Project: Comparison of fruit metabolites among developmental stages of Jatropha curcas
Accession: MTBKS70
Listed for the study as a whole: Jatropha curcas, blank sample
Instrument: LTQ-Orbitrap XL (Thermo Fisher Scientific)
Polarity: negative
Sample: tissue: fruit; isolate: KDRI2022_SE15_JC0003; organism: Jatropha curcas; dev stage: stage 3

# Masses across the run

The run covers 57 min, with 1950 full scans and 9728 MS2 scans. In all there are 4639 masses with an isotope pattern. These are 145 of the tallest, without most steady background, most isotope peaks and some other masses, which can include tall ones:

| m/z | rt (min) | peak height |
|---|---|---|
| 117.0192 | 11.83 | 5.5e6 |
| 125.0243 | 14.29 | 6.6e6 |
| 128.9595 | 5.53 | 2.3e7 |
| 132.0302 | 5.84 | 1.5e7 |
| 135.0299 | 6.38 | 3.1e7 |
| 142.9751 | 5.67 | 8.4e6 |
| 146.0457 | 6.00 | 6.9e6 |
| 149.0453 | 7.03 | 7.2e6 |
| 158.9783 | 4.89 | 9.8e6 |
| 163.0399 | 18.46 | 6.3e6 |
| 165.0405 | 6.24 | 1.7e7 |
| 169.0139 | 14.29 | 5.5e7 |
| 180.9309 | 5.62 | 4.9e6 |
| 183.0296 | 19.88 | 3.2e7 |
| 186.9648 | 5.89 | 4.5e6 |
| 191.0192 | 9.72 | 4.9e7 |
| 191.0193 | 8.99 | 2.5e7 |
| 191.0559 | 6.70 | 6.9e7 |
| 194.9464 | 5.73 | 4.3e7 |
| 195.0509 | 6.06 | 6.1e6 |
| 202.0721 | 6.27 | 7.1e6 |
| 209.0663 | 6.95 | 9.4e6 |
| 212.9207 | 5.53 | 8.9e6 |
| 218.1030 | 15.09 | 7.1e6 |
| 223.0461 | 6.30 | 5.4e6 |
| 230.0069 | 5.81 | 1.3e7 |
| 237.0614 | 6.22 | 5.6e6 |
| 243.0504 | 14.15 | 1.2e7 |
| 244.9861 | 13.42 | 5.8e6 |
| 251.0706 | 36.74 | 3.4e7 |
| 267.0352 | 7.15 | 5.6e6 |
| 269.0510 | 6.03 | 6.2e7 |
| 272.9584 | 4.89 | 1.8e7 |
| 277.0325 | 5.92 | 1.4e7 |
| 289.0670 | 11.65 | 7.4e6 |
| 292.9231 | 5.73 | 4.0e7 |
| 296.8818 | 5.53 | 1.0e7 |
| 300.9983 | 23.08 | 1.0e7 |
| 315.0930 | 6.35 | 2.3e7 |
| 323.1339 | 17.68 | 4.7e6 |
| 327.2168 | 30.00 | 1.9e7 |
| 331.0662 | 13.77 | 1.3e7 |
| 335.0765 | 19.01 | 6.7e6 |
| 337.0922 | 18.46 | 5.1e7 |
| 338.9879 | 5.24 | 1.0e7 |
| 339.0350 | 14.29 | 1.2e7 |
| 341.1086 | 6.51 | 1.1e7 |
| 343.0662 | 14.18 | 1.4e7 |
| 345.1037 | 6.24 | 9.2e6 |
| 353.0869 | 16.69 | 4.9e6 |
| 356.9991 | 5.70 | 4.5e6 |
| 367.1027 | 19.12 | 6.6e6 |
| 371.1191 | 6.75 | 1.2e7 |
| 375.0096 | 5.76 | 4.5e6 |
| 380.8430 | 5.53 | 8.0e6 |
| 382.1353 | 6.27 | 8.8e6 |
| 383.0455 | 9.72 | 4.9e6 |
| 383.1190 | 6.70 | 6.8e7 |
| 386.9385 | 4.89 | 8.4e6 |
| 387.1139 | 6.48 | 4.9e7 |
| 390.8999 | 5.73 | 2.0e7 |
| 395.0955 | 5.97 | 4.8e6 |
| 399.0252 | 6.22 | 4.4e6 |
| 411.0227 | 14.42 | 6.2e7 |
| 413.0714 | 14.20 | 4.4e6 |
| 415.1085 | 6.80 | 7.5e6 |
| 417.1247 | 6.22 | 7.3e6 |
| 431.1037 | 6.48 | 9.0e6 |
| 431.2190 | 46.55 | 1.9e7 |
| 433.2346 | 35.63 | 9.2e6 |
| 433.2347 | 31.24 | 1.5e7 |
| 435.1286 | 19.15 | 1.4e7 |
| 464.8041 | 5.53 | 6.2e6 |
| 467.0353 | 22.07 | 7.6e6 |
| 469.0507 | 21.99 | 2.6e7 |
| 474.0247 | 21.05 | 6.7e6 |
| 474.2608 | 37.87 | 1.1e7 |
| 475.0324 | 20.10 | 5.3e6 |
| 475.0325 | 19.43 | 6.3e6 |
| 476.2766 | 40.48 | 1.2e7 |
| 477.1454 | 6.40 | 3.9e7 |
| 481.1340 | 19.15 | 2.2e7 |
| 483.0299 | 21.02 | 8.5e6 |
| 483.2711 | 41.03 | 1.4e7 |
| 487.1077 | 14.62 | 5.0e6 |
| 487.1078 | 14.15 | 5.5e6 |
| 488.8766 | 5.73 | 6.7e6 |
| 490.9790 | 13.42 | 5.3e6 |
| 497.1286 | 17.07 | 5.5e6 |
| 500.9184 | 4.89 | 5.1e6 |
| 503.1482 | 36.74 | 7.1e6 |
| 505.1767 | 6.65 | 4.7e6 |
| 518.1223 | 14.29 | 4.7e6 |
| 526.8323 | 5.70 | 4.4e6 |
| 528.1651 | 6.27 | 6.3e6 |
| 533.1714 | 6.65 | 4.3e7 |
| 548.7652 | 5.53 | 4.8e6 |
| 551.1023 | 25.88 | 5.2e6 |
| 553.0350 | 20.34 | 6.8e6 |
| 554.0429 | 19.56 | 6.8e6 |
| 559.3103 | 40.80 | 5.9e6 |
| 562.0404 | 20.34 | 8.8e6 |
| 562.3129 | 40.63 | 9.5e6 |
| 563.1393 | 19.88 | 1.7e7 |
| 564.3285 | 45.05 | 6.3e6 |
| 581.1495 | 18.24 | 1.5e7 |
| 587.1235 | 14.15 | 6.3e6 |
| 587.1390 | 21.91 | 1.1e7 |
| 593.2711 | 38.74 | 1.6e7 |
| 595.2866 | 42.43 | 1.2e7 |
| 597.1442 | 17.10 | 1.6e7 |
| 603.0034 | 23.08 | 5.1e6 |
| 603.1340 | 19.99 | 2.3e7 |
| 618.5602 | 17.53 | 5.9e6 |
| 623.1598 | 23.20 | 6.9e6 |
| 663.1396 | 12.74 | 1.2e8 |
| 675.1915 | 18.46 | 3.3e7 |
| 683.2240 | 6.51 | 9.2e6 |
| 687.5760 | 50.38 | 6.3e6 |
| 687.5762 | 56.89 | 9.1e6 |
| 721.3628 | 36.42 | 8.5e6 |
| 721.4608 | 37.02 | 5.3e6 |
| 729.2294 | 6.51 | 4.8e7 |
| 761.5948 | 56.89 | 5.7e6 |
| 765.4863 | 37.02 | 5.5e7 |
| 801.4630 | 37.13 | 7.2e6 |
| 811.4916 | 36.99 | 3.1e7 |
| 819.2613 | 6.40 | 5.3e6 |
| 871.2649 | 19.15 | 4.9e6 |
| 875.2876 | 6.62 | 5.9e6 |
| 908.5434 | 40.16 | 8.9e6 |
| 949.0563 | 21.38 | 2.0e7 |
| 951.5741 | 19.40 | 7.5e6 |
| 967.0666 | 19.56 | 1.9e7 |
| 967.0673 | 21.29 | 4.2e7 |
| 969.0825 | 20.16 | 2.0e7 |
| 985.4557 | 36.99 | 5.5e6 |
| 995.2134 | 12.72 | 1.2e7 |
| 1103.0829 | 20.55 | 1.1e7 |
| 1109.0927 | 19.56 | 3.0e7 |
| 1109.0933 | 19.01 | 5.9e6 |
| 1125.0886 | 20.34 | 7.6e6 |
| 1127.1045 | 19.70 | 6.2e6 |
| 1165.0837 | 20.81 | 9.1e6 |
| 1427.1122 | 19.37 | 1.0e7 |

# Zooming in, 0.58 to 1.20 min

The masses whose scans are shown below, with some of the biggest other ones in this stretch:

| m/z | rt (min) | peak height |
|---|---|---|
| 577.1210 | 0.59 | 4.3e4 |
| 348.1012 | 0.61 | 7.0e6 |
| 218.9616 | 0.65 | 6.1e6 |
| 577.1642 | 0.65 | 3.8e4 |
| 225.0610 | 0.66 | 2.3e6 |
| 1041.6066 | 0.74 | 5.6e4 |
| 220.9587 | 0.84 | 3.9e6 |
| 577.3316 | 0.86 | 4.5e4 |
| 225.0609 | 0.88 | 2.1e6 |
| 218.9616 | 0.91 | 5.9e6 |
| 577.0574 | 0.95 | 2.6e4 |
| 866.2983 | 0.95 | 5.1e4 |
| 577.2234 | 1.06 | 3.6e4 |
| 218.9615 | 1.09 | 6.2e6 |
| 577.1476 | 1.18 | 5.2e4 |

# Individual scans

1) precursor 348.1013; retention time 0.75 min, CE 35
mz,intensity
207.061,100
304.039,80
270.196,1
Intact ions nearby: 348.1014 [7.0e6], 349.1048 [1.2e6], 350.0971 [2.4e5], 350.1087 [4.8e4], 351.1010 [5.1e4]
[M-H]- of C16H19N3O4S; a weak lead is Ampicillin, CC1(C)SC2C(NC(=O)C(N)c3ccccc3)C(=O)N2C1C(=O)O or something close to it. (p = 0.64).
Ranked candidates for C16H19N3O4S [M-H]-: Ampicillin, CC1(C)SC2C(NC(=O)C(N)c3ccccc3)C(=O)N2C1C(=O)O, p=0.49 | Penicillin T, CC1(C)SC2C(NC(=O)Cc3ccc(N)cc3)C(=O)N2C1C(=O)O, p=0.04 | not listed, p=0.47

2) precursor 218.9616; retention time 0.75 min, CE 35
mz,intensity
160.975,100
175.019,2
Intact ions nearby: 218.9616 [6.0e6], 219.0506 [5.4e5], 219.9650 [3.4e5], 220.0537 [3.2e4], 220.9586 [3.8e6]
Best ion formula, uncertain: C8H5Cl2O3-. Some main peaks are unassigned, so the spectrum may be mixed.

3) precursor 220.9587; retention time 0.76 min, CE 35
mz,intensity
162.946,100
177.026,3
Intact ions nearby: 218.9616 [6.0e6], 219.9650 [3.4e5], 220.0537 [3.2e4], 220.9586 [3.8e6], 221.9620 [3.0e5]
Composition C8H5Cl2O3-; not identified further. What was isolated is the M+2 isotope of that ion.

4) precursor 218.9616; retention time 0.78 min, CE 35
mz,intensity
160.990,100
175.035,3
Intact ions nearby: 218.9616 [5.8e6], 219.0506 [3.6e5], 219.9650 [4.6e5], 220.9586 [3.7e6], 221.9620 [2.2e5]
Best ion formula, uncertain: C8H5Cl2O3-. A better scan would help confirm this. Some main peaks are unassigned, so the spectrum may be mixed.

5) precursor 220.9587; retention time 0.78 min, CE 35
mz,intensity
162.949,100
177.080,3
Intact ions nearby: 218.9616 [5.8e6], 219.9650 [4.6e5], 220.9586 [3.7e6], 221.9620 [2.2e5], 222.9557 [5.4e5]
Composition C8H5Cl2O3-; not identified further. What was isolated is the M+2 isotope of that ion.

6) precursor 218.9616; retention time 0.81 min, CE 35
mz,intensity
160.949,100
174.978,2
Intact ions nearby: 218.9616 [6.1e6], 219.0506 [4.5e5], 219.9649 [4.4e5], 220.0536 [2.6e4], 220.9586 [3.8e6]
Best ion formula, uncertain: C8H5Cl2O3-. Some main peaks are unassigned, so the spectrum may be mixed.

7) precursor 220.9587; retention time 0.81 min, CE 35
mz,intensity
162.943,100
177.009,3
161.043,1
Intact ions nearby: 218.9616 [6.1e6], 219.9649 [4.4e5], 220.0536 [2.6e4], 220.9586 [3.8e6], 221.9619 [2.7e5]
Best ion formula, uncertain: C8H5Cl2O3-. What was isolated is the M+2 isotope of that ion.

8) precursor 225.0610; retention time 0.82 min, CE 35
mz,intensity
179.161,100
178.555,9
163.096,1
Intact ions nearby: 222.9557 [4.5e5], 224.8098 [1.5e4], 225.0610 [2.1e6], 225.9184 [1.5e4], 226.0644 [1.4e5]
Best ion formula, uncertain: C7H13O8-. A better scan would help confirm this. Some main peaks are unassigned, so the spectrum may be mixed.

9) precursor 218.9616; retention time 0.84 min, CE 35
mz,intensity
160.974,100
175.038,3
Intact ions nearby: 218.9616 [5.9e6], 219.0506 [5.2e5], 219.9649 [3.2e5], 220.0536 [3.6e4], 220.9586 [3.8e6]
Best ion formula, uncertain: C8H5Cl2O3-. Some main peaks are unassigned, so the spectrum may be mixed.

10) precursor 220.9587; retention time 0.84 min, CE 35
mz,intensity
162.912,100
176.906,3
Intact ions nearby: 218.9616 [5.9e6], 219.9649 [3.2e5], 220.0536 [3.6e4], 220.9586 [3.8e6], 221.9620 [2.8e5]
Best ion formula, uncertain: C8H5Cl2O3-. What was isolated is the M+2 isotope of that ion.

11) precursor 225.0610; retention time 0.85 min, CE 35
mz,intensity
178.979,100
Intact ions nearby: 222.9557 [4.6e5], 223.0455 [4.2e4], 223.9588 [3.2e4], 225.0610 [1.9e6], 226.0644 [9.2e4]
Best ion formula, uncertain: C7H13O8-. A better scan would help confirm this. Some main peaks are unassigned, so the spectrum may be mixed.

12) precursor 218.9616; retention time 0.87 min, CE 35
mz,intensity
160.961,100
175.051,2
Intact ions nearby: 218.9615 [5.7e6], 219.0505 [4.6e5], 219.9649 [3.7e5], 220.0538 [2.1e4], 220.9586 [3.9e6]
Composition C8H5Cl2O3-; not identified further. Some main peaks are unassigned, so the spectrum may be mixed.

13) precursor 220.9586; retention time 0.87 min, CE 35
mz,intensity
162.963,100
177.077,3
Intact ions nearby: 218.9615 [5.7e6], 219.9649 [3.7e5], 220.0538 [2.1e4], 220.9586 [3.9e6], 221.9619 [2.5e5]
Composition C8H5Cl2O3-; not identified further. What was isolated is the M+2 isotope of that ion.

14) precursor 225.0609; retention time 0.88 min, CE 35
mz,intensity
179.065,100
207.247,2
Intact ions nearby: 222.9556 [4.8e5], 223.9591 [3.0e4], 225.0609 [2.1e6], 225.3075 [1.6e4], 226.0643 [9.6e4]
Best ion formula, uncertain: C7H13O8-. A better scan would help confirm this. Some main peaks are unassigned, so the spectrum may be mixed.

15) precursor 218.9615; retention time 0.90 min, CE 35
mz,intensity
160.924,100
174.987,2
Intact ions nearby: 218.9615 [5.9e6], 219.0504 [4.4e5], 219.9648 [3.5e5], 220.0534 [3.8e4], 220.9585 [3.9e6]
Composition C8H5Cl2O3-; not identified further. A better scan would help confirm this. Some main peaks are unassigned, so the spectrum may be mixed.

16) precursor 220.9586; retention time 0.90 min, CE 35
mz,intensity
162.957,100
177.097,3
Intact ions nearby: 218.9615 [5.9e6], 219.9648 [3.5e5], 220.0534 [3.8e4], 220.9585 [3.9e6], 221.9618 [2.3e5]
Composition C8H5Cl2O3-; not identified further. What was isolated is the M+2 isotope of that ion.

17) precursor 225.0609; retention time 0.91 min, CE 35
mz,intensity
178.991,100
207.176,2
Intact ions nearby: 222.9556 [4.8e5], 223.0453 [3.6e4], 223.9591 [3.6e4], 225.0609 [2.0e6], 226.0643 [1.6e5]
Best ion formula, uncertain: C7H13O8-. A better scan would help confirm this. Some main peaks are unassigned, so the spectrum may be mixed.

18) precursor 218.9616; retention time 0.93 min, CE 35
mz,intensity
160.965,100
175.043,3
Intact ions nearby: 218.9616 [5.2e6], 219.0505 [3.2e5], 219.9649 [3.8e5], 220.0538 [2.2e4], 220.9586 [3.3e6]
Composition C8H5Cl2O3-; not identified further. Some main peaks are unassigned, so the spectrum may be mixed.

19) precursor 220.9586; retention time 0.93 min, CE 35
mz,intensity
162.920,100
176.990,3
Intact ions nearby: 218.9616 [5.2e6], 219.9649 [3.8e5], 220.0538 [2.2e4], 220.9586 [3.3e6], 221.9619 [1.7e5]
Composition C8H5Cl2O3-; not identified further. What was isolated is the M+2 isotope of that ion.

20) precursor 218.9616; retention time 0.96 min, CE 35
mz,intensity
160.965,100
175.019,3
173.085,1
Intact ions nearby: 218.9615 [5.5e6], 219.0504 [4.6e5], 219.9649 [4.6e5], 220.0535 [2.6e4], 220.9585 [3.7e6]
Composition C8H5Cl2O3-; not identified further. A better scan would help confirm this. Some main peaks are unassigned, so the spectrum may be mixed.

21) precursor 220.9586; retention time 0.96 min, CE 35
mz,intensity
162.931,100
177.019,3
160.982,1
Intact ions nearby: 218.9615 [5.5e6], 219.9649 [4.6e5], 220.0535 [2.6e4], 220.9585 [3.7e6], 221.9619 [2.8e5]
Composition C8H5Cl2O3-; not identified further. What was isolated is the M+2 isotope of that ion.

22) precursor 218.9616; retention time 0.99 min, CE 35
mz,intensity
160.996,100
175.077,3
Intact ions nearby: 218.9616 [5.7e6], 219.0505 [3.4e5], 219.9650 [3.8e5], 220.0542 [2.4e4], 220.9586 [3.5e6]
Composition C8H5Cl2O3-; not identified further. A better scan would help confirm this. Some main peaks are unassigned, so the spectrum may be mixed.

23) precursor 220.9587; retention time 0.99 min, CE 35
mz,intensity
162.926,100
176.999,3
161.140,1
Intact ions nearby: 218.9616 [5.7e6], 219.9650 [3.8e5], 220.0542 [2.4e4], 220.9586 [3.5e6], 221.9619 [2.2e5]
Composition C8H5Cl2O3-; not identified further. What was isolated is the M+2 isotope of that ion.

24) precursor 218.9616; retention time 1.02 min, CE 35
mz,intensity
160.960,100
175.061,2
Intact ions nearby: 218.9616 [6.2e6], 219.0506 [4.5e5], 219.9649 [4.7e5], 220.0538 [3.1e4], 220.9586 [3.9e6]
Composition C8H5Cl2O3-; not identified further. A better scan would help confirm this. Some main peaks are unassigned, so the spectrum may be mixed.

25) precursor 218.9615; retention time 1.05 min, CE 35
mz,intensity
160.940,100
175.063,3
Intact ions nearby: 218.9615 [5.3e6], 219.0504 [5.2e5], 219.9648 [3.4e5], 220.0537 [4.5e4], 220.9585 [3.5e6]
Composition C8H5Cl2O3-; not identified further. A better scan would help confirm this. Some main peaks are unassigned, so the spectrum may be mixed.

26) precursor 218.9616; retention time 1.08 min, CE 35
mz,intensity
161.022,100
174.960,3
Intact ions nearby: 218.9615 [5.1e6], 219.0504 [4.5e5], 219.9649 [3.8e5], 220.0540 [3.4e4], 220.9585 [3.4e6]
Best ion formula, uncertain: C8H5Cl2O3-. A better scan would help confirm this. Some main peaks are unassigned, so the spectrum may be mixed.

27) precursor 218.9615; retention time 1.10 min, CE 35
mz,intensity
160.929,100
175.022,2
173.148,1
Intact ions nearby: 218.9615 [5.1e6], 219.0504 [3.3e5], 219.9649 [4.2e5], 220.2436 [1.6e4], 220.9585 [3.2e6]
Composition C8H5Cl2O3-; not identified further. A better scan would help confirm this. Some main peaks are unassigned, so the spectrum may be mixed.

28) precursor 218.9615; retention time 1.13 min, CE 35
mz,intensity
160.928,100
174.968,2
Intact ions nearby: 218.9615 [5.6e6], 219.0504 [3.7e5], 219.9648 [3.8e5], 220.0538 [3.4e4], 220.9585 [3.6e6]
Composition C8H5Cl2O3-; not identified further. A better scan would help confirm this. Some main peaks are unassigned, so the spectrum may be mixed.

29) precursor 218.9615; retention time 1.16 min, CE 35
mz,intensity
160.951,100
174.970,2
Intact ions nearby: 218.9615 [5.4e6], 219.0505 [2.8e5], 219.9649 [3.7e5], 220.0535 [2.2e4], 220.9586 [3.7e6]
Composition C8H5Cl2O3-; not identified further. Some main peaks are unassigned, so the spectrum may be mixed.

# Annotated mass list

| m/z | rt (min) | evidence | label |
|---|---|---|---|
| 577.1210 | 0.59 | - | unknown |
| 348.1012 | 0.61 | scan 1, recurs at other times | tentatively Ampicillin or an isomer, C16H19N3O4S [M-H]- (perhaps background, or a peak's tail) |
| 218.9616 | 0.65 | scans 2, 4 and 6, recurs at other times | tentatively C8H5Cl2O3- (the spectrum may be mixed) (perhaps background, or a peak's tail) |
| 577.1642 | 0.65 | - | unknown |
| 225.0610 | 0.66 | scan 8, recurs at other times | tentatively C7H13O8- (the spectrum may be mixed) (perhaps background, or a peak's tail) |
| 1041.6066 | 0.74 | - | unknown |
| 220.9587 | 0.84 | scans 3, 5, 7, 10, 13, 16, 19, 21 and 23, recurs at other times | perhaps an isotope peak of C8H5Cl2O3- (perhaps background, or a peak's tail) |
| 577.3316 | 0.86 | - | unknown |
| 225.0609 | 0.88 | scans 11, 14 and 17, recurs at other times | tentatively C7H13O8- (the spectrum may be mixed) (perhaps background, or a peak's tail) |
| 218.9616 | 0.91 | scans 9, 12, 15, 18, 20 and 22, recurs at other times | tentatively C8H5Cl2O3- (the spectrum may be mixed) (perhaps background, or a peak's tail) |
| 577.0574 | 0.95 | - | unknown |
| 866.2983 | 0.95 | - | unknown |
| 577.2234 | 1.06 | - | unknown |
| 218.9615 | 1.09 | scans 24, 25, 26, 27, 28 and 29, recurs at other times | probably C8H5Cl2O3- (the spectrum may be mixed) (perhaps background, or a peak's tail) |
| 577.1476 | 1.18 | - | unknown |